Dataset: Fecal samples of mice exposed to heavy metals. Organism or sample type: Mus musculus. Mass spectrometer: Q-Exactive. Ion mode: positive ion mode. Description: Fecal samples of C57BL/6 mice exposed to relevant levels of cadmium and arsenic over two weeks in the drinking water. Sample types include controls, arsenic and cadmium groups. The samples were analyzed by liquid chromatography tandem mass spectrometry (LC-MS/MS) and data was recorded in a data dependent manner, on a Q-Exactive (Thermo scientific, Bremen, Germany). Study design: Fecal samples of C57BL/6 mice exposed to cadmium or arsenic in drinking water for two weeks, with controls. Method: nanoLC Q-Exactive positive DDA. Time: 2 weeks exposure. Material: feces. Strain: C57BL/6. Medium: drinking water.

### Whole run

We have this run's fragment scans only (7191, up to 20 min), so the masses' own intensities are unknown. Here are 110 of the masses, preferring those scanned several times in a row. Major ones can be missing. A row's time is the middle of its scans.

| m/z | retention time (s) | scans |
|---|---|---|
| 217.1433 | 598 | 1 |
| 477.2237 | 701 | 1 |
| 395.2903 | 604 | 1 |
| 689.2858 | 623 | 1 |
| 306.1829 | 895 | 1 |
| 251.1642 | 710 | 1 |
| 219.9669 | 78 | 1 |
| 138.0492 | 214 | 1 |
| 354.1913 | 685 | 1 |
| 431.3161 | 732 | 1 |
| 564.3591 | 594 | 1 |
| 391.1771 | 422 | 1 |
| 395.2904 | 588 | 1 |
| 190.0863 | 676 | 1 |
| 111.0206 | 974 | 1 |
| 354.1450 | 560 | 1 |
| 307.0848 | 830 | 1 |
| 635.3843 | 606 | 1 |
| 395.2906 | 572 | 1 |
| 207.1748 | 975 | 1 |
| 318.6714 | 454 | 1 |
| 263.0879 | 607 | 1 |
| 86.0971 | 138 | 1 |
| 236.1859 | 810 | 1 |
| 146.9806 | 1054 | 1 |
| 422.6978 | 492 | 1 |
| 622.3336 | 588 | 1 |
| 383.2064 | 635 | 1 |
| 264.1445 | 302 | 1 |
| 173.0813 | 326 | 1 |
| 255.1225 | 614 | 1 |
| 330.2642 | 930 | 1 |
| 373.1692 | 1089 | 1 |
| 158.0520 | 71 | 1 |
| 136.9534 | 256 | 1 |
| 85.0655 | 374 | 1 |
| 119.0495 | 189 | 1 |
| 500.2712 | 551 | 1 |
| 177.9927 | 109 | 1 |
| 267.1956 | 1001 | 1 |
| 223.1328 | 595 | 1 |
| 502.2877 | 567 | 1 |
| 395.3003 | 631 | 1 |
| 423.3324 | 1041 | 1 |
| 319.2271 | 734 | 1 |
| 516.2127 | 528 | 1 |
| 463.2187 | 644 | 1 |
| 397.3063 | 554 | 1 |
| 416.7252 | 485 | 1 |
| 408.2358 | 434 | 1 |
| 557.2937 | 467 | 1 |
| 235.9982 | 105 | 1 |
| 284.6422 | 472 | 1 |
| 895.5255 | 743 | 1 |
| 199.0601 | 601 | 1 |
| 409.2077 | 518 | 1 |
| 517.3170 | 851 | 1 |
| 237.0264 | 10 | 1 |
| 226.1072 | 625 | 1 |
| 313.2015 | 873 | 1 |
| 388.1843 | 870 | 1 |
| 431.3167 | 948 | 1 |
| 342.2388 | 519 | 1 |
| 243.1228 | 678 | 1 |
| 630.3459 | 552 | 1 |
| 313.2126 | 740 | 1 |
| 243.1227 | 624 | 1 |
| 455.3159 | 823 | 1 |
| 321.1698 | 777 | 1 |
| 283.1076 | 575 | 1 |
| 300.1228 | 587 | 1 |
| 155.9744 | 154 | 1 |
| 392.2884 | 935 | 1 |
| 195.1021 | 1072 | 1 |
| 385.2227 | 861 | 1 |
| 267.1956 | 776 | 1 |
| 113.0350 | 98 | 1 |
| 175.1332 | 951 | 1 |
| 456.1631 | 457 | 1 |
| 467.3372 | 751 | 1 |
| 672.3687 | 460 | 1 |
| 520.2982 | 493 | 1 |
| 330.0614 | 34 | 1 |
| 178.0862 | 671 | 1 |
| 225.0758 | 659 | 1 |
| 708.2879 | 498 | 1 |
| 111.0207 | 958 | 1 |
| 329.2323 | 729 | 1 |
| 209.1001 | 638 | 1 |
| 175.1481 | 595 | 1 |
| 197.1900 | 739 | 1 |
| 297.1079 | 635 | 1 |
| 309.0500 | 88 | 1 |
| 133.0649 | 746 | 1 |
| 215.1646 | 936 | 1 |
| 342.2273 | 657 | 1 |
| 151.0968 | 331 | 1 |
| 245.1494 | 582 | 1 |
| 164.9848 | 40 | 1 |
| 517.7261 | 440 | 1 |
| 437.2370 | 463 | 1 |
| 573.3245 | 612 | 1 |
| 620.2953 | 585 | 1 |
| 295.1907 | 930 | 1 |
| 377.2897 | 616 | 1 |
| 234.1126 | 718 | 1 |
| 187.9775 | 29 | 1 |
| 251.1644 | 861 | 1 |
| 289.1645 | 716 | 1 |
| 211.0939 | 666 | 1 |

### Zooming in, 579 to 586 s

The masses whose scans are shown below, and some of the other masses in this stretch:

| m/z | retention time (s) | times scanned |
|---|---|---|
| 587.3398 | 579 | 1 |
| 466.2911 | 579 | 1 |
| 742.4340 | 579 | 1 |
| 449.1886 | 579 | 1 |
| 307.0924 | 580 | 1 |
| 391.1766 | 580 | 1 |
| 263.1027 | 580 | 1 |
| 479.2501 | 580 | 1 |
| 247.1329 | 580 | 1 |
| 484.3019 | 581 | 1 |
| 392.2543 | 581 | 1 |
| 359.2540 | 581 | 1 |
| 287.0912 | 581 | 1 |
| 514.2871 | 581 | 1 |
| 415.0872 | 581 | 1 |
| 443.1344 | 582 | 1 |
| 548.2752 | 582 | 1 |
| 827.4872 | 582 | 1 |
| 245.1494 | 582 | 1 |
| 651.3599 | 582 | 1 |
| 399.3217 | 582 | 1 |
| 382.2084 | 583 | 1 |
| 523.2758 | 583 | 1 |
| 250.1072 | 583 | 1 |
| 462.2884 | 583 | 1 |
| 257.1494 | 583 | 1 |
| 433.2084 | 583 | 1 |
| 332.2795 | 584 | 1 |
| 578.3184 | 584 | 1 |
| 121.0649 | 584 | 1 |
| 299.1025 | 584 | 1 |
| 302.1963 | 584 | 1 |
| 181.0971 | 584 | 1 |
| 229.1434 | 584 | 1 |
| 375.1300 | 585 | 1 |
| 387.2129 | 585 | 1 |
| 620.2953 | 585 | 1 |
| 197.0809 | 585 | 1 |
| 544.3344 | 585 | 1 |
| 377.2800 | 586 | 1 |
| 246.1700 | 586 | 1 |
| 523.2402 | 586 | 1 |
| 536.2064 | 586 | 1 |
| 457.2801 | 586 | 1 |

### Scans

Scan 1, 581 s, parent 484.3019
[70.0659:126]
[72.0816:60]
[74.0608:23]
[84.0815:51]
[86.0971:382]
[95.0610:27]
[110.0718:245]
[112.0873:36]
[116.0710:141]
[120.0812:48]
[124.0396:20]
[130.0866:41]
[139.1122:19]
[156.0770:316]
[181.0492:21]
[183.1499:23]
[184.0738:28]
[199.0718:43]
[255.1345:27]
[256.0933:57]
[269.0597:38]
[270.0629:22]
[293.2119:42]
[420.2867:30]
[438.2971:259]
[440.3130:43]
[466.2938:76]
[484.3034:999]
Best ion formula, uncertain: C24H42N3O7+.
Assigned peaks: 70.0659 C4H8N+ | 72.0816 C4H10N+ | 74.0608 C3H8NO+ | 84.0815 C5H10N+ | 86.0971 C5H12N+ | 95.0610 C5H7N2+ | 110.0718 C5H8N3+ | 112.0873 C5H10N3+ | 116.0710 C5H10NO2+ | 120.0812 C8H10N+ | 124.0396 C6H6NO2+ | 130.0866 C6H12NO2+ | 139.1122 C9H15O+ | 156.0770 C6H10N3O2+ | 183.1499 C10H19N2O+ | 199.0718 C8H11N2O4+ | 255.1345 C12H19N2O4+ | 256.0933 C10H14N3O5+ | 270.0629 C11H12NO7+ | 293.2119 C18H29O3+ | 420.2867 C23H38N3O4+ loss of CH2O2 + H2O | 438.2971 C23H40N3O5+ loss of CH2O2 | 440.3130 C23H42N3O5+ loss of CO2 | 466.2938 C24H40N3O6+ loss of H2O | 484.3034 C24H42N3O7+ (precursor)

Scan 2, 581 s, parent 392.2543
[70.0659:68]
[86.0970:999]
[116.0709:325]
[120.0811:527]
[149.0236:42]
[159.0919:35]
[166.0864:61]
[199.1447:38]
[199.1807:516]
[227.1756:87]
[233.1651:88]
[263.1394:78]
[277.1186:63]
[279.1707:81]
Ion C21H34N3O4+, likely [M+H]+ of C21H33N3O4; structure open.
Possible structures for C21H33N3O4 [M+H]+ (probability): Ile-Phe-Ile, CCC(C)C(N)C(=O)NC(Cc1ccccc1)C(=O)NC(C(=O)O)C(C)CC: 9% | Leu-Phe-Ile, CCC(C)C(NC(=O)C(Cc1ccccc1)NC(=O)C(N)CC(C)C)C(=O)O: 7% | Leu-Phe-Leu, CC(C)CC(N)C(=O)NC(Cc1ccccc1)C(=O)NC(CC(C)C)C(=O)O: 5% | Ile-Phe-Leu, CCC(C)C(N)C(=O)NC(Cc1ccccc1)C(=O)NC(CC(C)C)C(=O)O: 3% | not listed: 76%
Assigned peaks: 70.0659 C4H8N+ | 86.0970 C5H12N+ | 116.0709 C5H10NO2+ | 120.0811 C8H10N+ | 149.0236 C8H5O3+ | 166.0864 C9H12NO2+ | 199.1807 C11H23N2O+ | 227.1756 C12H23N2O2+ | 233.1651 C14H21N2O+ | 263.1394 C14H19N2O3+ | 277.1186 C14H17N2O4+ | 279.1707 C15H23N2O3+

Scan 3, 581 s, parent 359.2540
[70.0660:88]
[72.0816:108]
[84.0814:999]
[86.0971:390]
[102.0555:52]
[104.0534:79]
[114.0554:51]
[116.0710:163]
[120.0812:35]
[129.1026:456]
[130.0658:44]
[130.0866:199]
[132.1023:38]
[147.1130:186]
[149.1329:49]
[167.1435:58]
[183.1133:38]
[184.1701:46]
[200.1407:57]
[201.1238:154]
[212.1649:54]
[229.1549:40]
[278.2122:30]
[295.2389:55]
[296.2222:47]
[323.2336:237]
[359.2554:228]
Ion C18H35N2O5+, likely [M+H]+ of C18H34N2O5; structure open.
Possible structures for C18H34N2O5 [M+H]+ (probability): NCCCCC(NC(=O)CCCCCCCCCCC(=O)O)C(=O)O (in silico): 13% | not listed: 87%
Assigned peaks: 70.0660 C4H8N+ | 72.0816 C4H10N+ | 84.0814 C5H10N+ | 86.0971 C5H12N+ | 102.0555 C4H8NO2+ | 114.0554 C5H8NO2+ | 116.0710 C5H10NO2+ | 129.1026 C6H13N2O+ | 130.0658 C9H8N+ | 130.0866 C6H12NO2+ | 147.1130 C6H15N2O2+ | 149.1329 C11H17+ | 167.1435 C11H19O+ | 184.1701 C11H22NO+ | 201.1238 C9H17N2O3+ | 212.1649 C12H22NO2+ | 229.1549 C11H21N2O3+ | 295.2389 C17H31N2O2+ loss of CH2O2 + H2O | 296.2222 C17H30NO3+ loss of CH5NO2 | 323.2336 C18H31N2O3+ loss of 2 H2O | 359.2554 C18H35N2O5+ (precursor)

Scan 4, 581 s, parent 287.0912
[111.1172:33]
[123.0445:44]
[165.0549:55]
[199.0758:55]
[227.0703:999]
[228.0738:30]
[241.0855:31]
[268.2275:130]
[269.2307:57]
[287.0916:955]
Best ion formula, uncertain: C16H15O5+. A better scan would help confirm this.
Assigned peaks: 123.0445 C7H7O2+ | 165.0549 C9H9O3+ | 199.0758 C13H11O2+ loss of C3H4O3 | 227.0703 C14H11O3+ loss of C2H4O2 | 287.0916 C16H15O5+ (precursor)

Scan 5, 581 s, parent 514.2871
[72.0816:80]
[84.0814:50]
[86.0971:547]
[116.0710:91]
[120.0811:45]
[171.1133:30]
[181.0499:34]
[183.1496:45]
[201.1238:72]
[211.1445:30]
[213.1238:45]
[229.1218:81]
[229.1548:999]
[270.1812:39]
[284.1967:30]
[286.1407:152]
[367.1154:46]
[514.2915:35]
Ion C23H40N5O8+, likely [M+H]+ of C23H39N5O8; structure open.
Assigned peaks: 72.0816 C4H10N+ | 84.0814 C5H10N+ | 86.0971 C5H12N+ | 116.0710 C5H10NO2+ | 120.0811 C8H10N+ | 183.1496 C10H19N2O+ | 201.1238 C9H17N2O3+ | 213.1238 C10H17N2O3+ | 229.1548 C11H21N2O3+ | 286.1407 C12H20N3O5+ | 514.2915 C23H40N5O8+ (precursor)

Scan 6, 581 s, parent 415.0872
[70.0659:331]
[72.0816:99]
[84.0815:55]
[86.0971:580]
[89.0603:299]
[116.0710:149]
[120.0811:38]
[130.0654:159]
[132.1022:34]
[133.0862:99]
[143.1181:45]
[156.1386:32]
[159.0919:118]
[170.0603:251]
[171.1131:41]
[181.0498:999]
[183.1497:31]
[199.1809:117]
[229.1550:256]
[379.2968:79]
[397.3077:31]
Fragments with one fitting formula: 159.0919 C10H11N2+, 130.0654 C9H8N+, 116.0710 C5H10NO2+, 89.0603 C4H9O2+, 86.0971 C5H12N+, 84.0815 C5H10N+, 72.0816 C4H10N+, 70.0659 C4H8N+. Commonly read as 130.0654 (indole methylene), 89.0603 (polyethylene glycol unit), 86.0971 (leucine or isoleucine immonium), though other structures fit. Formula: undetermined. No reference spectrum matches.

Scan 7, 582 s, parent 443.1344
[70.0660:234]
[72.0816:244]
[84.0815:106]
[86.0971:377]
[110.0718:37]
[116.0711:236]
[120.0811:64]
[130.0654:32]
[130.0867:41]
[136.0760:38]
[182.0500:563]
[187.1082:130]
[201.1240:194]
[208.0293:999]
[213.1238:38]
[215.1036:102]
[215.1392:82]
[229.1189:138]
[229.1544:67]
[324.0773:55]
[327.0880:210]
Ion C16H23N6O7S+, likely [M+H]+ of C16H22N6O7S; structure open. Likely class: Purine nucleosides.
Possible structures for C16H22N6O7S [M+H]+ (probability): CSc1nc(NC(=O)NC(C(=O)O)C(C)O)c2ncn(C3CC(O)C(CO)O3)c2n1 (in silico): 22% | not listed: 78%
Assigned peaks: 70.0660 C4H8N+ | 72.0816 C4H10N+ | 84.0815 C5H10N+ | 86.0971 C5H12N+ | 116.0711 C5H10NO2+ | 120.0811 C8H10N+ | 130.0867 C6H12NO2+ | 182.0500 C6H8N5S+ | 187.1082 C8H15N2O3+ | 201.1240 C9H17N2O3+ | 215.1036 C9H15N2O4+ | 215.1392 C10H19N2O3+ | 229.1189 C10H17N2O4+ | 324.0773 C12H14N5O4S+ | 327.0880 C11H15N6O4S+

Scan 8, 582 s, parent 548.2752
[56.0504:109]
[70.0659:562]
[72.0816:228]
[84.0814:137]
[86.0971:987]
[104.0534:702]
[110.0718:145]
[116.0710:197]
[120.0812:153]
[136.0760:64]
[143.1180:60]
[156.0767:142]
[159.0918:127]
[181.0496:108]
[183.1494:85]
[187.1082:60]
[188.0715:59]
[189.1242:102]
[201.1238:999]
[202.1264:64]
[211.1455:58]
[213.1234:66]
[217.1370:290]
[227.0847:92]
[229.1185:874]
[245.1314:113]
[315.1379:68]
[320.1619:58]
Ion C23H42N5O8S+, likely [M+H]+ of C23H41N5O8S; structure open.
Assigned peaks: 56.0504 C3H6N+ | 70.0659 C4H8N+ | 72.0816 C4H10N+ | 84.0814 C5H10N+ | 86.0971 C5H12N+ | 104.0534 C4H10NS+ | 110.0718 C5H8N3+ | 116.0710 C5H10NO2+ | 120.0812 C8H10N+ | 136.0760 C8H10NO+ | 143.1180 C7H15N2O+ | 156.0767 C6H10N3O2+ | 159.0918 C10H11N2+ | 181.0496 C9H9O4+ | 183.1494 C10H19N2O+ | 187.1082 C8H15N2O3+ | 188.0715 C11H10NO2+ | 189.1242 C8H17N2O3+ | 201.1238 C9H17N2O3+ | 211.1455 C11H19N2O2+ | 213.1234 C10H17N2O3+ | 217.1370 C10H21N2OS+ | 229.1185 C10H17N2O4+ | 315.1379 C14H23N2O4S+ | 320.1619 C16H22N3O4+

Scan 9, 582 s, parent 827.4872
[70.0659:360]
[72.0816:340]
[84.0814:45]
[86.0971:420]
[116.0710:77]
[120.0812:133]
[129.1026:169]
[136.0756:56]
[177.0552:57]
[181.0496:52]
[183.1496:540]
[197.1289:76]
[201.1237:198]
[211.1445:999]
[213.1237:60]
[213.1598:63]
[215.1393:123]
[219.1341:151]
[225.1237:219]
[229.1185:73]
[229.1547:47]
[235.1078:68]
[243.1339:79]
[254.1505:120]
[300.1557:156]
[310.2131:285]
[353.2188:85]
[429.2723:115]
Ion C36H68N8NaO12+, likely [2M+Na]+ of C18H34N4O6; structure open. This ion alone may not settle the call.
Assigned peaks: 70.0659 C4H8N+ | 72.0816 C4H10N+ | 84.0814 C5H10N+ | 86.0971 C5H12N+ | 116.0710 C5H10NO2+ | 120.0812 C8H10N+ | 129.1026 C6H13N2O+ | 136.0756 C8H10NO+ | 177.0552 C10H9O3+ | 183.1496 C10H19N2O+ | 197.1289 C10H17N2O2+ | 201.1237 C9H17N2O3+ | 211.1445 C11H19N2O2+ | 213.1237 C10H17N2O3+ | 213.1598 C11H21N2O2+ | 215.1393 C10H19N2O3+ | 225.1237 C11H17N2O3+ | 254.1505 C12H20N3O3+

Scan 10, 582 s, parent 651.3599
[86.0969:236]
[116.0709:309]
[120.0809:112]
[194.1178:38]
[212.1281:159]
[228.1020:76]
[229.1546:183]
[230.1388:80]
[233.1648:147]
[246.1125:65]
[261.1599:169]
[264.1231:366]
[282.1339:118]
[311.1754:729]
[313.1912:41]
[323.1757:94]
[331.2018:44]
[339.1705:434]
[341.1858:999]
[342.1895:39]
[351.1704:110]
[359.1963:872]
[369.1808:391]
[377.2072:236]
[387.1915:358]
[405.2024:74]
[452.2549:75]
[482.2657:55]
Best ion formula, uncertain: C32H51N4O10+.
Assigned peaks: 86.0969 C5H12N+ | 116.0709 C5H10NO2+ | 120.0809 C8H10N+ | 228.1020 C14H14NO2+ | 229.1546 C11H21N2O3+ | 230.1388 C11H20NO4+ | 233.1648 C14H21N2O+ | 261.1599 C15H21N2O2+ | 282.1339 C14H20NO5+ | 311.1754 C19H23N2O2+ | 313.1912 C19H25N2O2+ | 323.1757 C20H23N2O2+ | 331.2018 C19H27N2O3+ | 339.1705 C20H23N2O3+ | 341.1858 C20H25N2O3+ | 351.1704 C21H23N2O3+ | 369.1808 C21H25N2O4+ | 377.2072 C20H29N2O5+ | 387.1915 C21H27N2O5+ | 405.2024 C21H29N2O6+

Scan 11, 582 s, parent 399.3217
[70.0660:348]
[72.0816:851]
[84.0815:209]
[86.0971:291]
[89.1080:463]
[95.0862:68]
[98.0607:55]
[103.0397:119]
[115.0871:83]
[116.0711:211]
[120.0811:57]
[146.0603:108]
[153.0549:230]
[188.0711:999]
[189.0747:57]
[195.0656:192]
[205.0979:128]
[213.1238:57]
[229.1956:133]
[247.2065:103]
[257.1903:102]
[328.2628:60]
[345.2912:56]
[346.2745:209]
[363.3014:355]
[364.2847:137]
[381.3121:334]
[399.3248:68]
Ion C22H43N2O4+, likely [M+H]+ of C22H42N2O4; structure open.
Assigned peaks: 70.0660 C4H8N+ | 72.0816 C4H10N+ | 84.0815 C5H10N+ | 86.0971 C5H12N+ | 89.1080 C4H13N2+ | 95.0862 C7H11+ | 98.0607 C5H8NO+ | 103.0397 C4H7O3+ | 115.0871 C5H11N2O+ | 116.0711 C5H10NO2+ | 120.0811 C8H10N+ | 146.0603 C9H8NO+ | 153.0549 C8H9O3+ | 195.0656 C10H11O4+ | 213.1238 C10H17N2O3+ | 345.2912 C22H37N2O+ loss of 3 H2O | 346.2745 C22H36NO2+ loss of 2 H2O + NH3 | 363.3014 C22H39N2O2+ loss of 2 H2O | 364.2847 C22H38NO3+ loss of H2O + NH3 | 381.3121 C22H41N2O3+ loss of H2O | 399.3248 C22H43N2O4+ (precursor)

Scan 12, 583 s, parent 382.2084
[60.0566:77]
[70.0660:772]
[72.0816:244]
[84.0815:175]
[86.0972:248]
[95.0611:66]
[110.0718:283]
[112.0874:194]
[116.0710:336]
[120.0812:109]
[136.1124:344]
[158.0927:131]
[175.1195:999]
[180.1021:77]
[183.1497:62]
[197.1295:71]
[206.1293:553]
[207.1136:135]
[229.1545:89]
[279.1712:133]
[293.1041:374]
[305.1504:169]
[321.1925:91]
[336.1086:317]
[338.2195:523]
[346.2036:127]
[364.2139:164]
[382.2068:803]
Mass differences fit CO2 to 338.2195. Fragments with one fitting formula: 158.0927 C6H12N3O2+, 136.1124 C9H14N+, 120.0812 C8H10N+, 116.0710 C5H10NO2+, 112.0874 C5H10N3+, 110.0718 C5H8N3+, 95.0611 C5H7N2+, 86.0972 C5H12N+, 84.0815 C5H10N+, 72.0816 C4H10N+, 70.0660 C4H8N+. Commonly read as 110.0718 (histidine immonium), 86.0972 (leucine or isoleucine immonium), 84.0815 (lysine or pipecolate immonium), though other structures fit. Formula: undetermined. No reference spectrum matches.

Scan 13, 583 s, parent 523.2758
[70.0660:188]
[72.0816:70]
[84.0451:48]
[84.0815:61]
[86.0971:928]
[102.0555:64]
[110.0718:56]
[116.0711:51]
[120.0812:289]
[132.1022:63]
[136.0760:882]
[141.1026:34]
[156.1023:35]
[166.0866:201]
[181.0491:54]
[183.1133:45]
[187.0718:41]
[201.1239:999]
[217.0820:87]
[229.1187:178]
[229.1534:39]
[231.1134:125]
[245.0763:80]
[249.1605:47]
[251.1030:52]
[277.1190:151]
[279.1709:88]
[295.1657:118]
Ion C25H39N4O8+, likely [M+H]+ of C25H38N4O8; structure open.
Assigned peaks: 70.0660 C4H8N+ | 72.0816 C4H10N+ | 84.0451 C4H6NO+ | 84.0815 C5H10N+ | 86.0971 C5H12N+ | 102.0555 C4H8NO2+ | 110.0718 C5H8N3+ | 116.0711 C5H10NO2+ | 120.0812 C8H10N+ | 132.1022 C6H14NO2+ | 136.0760 C8H10NO+ | 166.0866 C9H12NO2+ | 183.1133 C9H15N2O2+ | 187.0718 C7H11N2O4+ | 201.1239 C9H17N2O3+ | 217.0820 C8H13N2O5+ | 229.1187 C10H17N2O4+ | 231.1134 C13H15N2O2+ | 249.1605 C14H21N2O2+ | 251.1030 C12H15N2O4+ | 277.1190 C14H17N2O4+ | 279.1709 C15H23N2O3+ | 295.1657 C15H23N2O4+

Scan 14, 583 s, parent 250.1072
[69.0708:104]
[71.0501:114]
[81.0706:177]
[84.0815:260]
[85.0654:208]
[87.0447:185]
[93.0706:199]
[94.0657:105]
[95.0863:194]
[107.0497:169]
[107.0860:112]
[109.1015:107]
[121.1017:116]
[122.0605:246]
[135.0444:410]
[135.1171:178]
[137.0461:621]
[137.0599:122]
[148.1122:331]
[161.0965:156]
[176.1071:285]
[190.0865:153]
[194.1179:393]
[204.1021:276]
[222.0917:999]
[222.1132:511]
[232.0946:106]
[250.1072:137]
Best ion formula, uncertain: C13H16NO4+.
Assigned peaks: 69.0708 C5H9+ | 71.0501 C4H7O+ | 81.0706 C6H9+ | 84.0815 C5H10N+ | 85.0654 C5H9O+ | 87.0447 C4H7O2+ | 93.0706 C7H9+ | 94.0657 C6H8N+ | 95.0863 C7H11+ | 107.0497 C7H7O+ | 107.0860 C8H11+ | 109.1015 C8H13+ | 121.1017 C9H13+ | 122.0605 C7H8NO+ | 135.0444 C8H7O2+ | 135.1171 C10H15+ | 137.0599 C8H9O2+ | 148.1122 C10H14N+ | 161.0965 C11H13O+ loss of C2H3NO3 | 176.1071 C11H14NO+ loss of C2H2O3 | 190.0865 C11H12NO2+ loss of C2H4O2 | 194.1179 C11H16NO2+ loss of C2O2 | 204.1021 C12H14NO2+ loss of CH2O2 | 222.1132 C12H16NO3+ loss of CO | 250.1072 C13H16NO4+ (precursor)

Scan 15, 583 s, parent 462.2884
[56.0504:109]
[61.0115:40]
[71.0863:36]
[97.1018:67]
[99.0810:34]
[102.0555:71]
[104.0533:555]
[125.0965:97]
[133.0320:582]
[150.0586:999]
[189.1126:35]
Best ion formula, uncertain: C23H44NO6S+.
Assigned peaks: 56.0504 C3H6N+ | 97.1018 C7H13+ | 102.0555 C4H8NO2+ | 104.0533 C4H10NS+ | 125.0965 C8H13O+ | 133.0320 C5H9O2S+ | 150.0586 C5H12NO2S+

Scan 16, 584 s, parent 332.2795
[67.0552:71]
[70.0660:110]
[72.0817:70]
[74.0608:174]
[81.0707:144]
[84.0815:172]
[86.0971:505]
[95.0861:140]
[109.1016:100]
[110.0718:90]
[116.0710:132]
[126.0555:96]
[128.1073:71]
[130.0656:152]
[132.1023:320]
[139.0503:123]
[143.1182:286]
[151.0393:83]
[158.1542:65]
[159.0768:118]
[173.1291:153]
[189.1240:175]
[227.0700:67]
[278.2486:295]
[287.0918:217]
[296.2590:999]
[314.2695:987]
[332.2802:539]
Ion C18H38NO4+, likely [M+H]+ of C18H37NO4; structure open.
Assigned peaks: 67.0552 C5H7+ | 70.0660 C4H8N+ | 72.0817 C4H10N+ | 74.0608 C3H8NO+ | 81.0707 C6H9+ | 84.0815 C5H10N+ | 86.0971 C5H12N+ | 95.0861 C7H11+ | 109.1016 C8H13+ | 116.0710 C5H10NO2+ | 126.0555 C6H8NO2+ | 128.1073 C7H14NO+ | 132.1023 C6H14NO2+ | 158.1542 C9H20NO+ | 278.2486 C18H32NO+ loss of 3 H2O | 296.2590 C18H34NO2+ loss of 2 H2O | 314.2695 C18H36NO3+ loss of H2O | 332.2802 C18H38NO4+ (precursor)

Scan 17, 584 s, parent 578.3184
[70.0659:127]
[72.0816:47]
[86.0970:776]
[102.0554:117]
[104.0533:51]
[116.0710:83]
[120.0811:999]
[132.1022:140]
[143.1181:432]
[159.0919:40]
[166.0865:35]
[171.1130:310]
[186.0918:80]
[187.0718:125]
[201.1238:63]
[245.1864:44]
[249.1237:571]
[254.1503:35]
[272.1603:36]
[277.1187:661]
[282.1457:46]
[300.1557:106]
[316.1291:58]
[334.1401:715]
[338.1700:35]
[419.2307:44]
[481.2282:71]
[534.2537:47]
Ion C28H44N5O8+, likely [M+H]+ of C28H43N5O8; structure open.
Assigned peaks: 70.0659 C4H8N+ | 72.0816 C4H10N+ | 86.0970 C5H12N+ | 102.0554 C4H8NO2+ | 116.0710 C5H10NO2+ | 120.0811 C8H10N+ | 132.1022 C6H14NO2+ | 143.1181 C7H15N2O+ | 171.1130 C8H15N2O2+ | 186.0918 C12H12NO+ | 187.0718 C7H11N2O4+ | 201.1238 C9H17N2O3+ | 245.1864 C12H25N2O3+ | 249.1237 C13H17N2O3+ | 277.1187 C14H17N2O4+ | 282.1457 C13H20N3O4+ | 300.1557 C13H22N3O5+ | 316.1291 C16H18N3O4+ | 334.1401 C16H20N3O5+ | 419.2307 C21H31N4O5+

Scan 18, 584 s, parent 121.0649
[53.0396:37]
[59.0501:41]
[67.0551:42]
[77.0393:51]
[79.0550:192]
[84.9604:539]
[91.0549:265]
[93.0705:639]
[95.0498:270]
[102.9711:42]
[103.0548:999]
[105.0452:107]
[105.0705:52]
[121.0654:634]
Ion formula C8H9O+; adduct and structure open.
Assigned peaks: 67.0551 C5H7+ loss of C3H2O | 77.0393 C6H5+ loss of C2H4O | 79.0550 C6H7+ loss of C2H2O | 91.0549 C7H7+ loss of CH2O | 93.0705 C7H9+ loss of CO | 95.0498 C6H7O+ loss of C2H2 | 103.0548 C8H7+ loss of H2O | 121.0654 C8H9O+ (precursor)

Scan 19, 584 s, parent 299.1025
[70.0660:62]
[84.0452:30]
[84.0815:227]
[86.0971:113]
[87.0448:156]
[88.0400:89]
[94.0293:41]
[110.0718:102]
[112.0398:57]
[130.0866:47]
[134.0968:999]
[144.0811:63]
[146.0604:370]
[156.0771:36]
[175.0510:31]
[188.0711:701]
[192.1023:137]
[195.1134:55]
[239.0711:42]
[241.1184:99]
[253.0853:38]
Ion formula C16H15N2O4+; adduct and structure open. A better scan would help confirm this.

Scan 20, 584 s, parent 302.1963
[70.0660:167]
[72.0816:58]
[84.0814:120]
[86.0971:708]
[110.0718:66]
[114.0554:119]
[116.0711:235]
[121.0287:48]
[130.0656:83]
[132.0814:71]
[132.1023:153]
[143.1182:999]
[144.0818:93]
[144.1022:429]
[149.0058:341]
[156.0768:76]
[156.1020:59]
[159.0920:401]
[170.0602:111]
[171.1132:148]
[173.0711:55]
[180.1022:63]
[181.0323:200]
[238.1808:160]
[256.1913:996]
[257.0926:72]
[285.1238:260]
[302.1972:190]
Ion C15H28NO5+, likely [M+H]+ of C15H27NO5; structure open.
Assigned peaks: 70.0660 C4H8N+ | 72.0816 C4H10N+ | 84.0814 C5H10N+ | 86.0971 C5H12N+ | 114.0554 C5H8NO2+ | 116.0711 C5H10NO2+ | 121.0287 C7H5O2+ | 130.0656 C9H8N+ | 132.0814 C9H10N+ | 132.1023 C6H14NO2+ | 144.0818 C10H10N+ | 144.1022 C7H14NO2+ | 156.1020 C8H14NO2+ | 238.1808 C14H24NO2+ loss of CH2O2 + H2O | 256.1913 C14H26NO3+ loss of CH2O2 | 302.1972 C15H28NO5+ (precursor)

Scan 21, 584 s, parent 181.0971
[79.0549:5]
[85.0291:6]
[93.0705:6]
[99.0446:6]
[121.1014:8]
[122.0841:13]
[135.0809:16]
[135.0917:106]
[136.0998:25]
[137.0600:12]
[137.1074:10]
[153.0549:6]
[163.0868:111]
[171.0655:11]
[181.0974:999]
Ion formula C9H13N2O2+; adduct and structure open.
Assigned peaks: 79.0549 C6H7+ | 85.0291 C4H5O2+ loss of C5H8N2 | 93.0705 C7H9+ loss of C2H4N2O2 | 99.0446 C5H7O2+ loss of C4H6N2 | 122.0841 C7H10N2+• | 135.0917 C8H11N2+ loss of CH2O2 | 136.0998 C8H12N2+• | 137.0600 C8H9O2+ loss of CH4N2 | 137.1074 C8H13N2+ loss of CO2 | 163.0868 C9H11N2O+ loss of H2O | 181.0974 C9H13N2O2+ (precursor)

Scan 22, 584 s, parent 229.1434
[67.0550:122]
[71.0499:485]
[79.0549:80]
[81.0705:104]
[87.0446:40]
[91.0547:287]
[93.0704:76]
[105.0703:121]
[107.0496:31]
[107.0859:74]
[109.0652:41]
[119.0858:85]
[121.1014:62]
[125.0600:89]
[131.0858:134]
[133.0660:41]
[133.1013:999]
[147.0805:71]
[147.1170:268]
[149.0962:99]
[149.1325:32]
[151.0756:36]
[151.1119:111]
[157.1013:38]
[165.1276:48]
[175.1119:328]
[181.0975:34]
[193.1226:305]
Ion C12H21O4+, likely [M+H]+ of C12H20O4; structure open.
Assigned peaks: 67.0550 C5H7+ | 71.0499 C4H7O+ | 79.0549 C6H7+ | 81.0705 C6H9+ | 87.0446 C4H7O2+ | 91.0547 C7H7+ | 93.0704 C7H9+ | 105.0703 C8H9+ | 107.0859 C8H11+ | 109.0652 C7H9O+ | 119.0858 C9H11+ | 121.1014 C9H13+ | 125.0600 C7H9O2+ | 131.0858 C10H11+ | 133.0660 C9H9O+ | 133.1013 C10H13+ | 147.0805 C10H11O+ | 147.1170 C11H15+ | 149.0962 C10H13O+ | 151.1119 C10H15O+ loss of C2H6O3 | 165.1276 C11H17O+ loss of CH2O2 + H2O | 175.1119 C12H15O+ loss of 3 H2O | 193.1226 C12H17O2+ loss of 2 H2O

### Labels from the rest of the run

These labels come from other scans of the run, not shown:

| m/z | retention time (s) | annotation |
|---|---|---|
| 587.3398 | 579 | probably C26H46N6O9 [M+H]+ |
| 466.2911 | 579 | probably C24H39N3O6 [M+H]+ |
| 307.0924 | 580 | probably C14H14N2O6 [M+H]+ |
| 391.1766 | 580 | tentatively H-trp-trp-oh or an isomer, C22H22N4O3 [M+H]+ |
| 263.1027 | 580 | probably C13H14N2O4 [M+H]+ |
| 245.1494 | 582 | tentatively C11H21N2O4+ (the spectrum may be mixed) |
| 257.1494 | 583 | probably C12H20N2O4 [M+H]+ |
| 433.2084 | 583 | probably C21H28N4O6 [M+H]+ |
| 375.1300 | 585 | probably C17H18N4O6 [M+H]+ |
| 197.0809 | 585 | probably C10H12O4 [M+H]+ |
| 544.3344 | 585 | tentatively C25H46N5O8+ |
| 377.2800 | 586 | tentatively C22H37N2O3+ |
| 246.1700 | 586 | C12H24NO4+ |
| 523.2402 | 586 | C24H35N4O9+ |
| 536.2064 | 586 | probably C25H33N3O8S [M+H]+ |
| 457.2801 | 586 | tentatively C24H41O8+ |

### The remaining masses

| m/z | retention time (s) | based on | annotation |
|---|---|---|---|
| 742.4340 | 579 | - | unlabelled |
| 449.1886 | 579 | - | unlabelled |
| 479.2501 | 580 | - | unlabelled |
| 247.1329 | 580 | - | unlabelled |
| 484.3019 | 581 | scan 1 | tentatively C24H42N3O7+ |
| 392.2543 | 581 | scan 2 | probably C21H33N3O4 [M+H]+ |
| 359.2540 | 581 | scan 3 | probably C18H34N2O5 [M+H]+ |
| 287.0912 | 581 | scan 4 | tentatively C16H15O5+ |
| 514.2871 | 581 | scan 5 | probably C23H39N5O8 [M+H]+ |
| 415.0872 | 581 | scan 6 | unlabelled |
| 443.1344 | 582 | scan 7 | probably C16H22N6O7S [M+H]+ |
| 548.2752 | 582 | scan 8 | probably C23H41N5O8S [M+H]+ |
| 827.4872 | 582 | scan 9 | probably C18H34N4O6 [2M+Na]+ |
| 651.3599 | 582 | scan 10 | tentatively C32H51N4O10+ |
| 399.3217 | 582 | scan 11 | probably C22H42N2O4 [M+H]+ |
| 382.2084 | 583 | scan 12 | unlabelled |
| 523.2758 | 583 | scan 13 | probably C25H38N4O8 [M+H]+ |
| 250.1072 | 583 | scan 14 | tentatively C13H16NO4+ |
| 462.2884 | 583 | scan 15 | tentatively C23H44NO6S+ |
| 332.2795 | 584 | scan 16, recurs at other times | probably C18H37NO4 [M+H]+ (perhaps background, or a peak's tail) |
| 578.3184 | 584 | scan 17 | probably C28H43N5O8 [M+H]+ |
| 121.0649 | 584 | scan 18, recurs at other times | C8H9O+ (perhaps background, or a peak's tail) |
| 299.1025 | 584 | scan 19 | probably C16H15N2O4+ |
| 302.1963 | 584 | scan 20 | probably C15H27NO5 [M+H]+ |
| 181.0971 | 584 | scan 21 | C9H13N2O2+ |
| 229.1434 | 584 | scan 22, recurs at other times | probably C12H20O4 [M+H]+ (perhaps background, or a peak's tail) |
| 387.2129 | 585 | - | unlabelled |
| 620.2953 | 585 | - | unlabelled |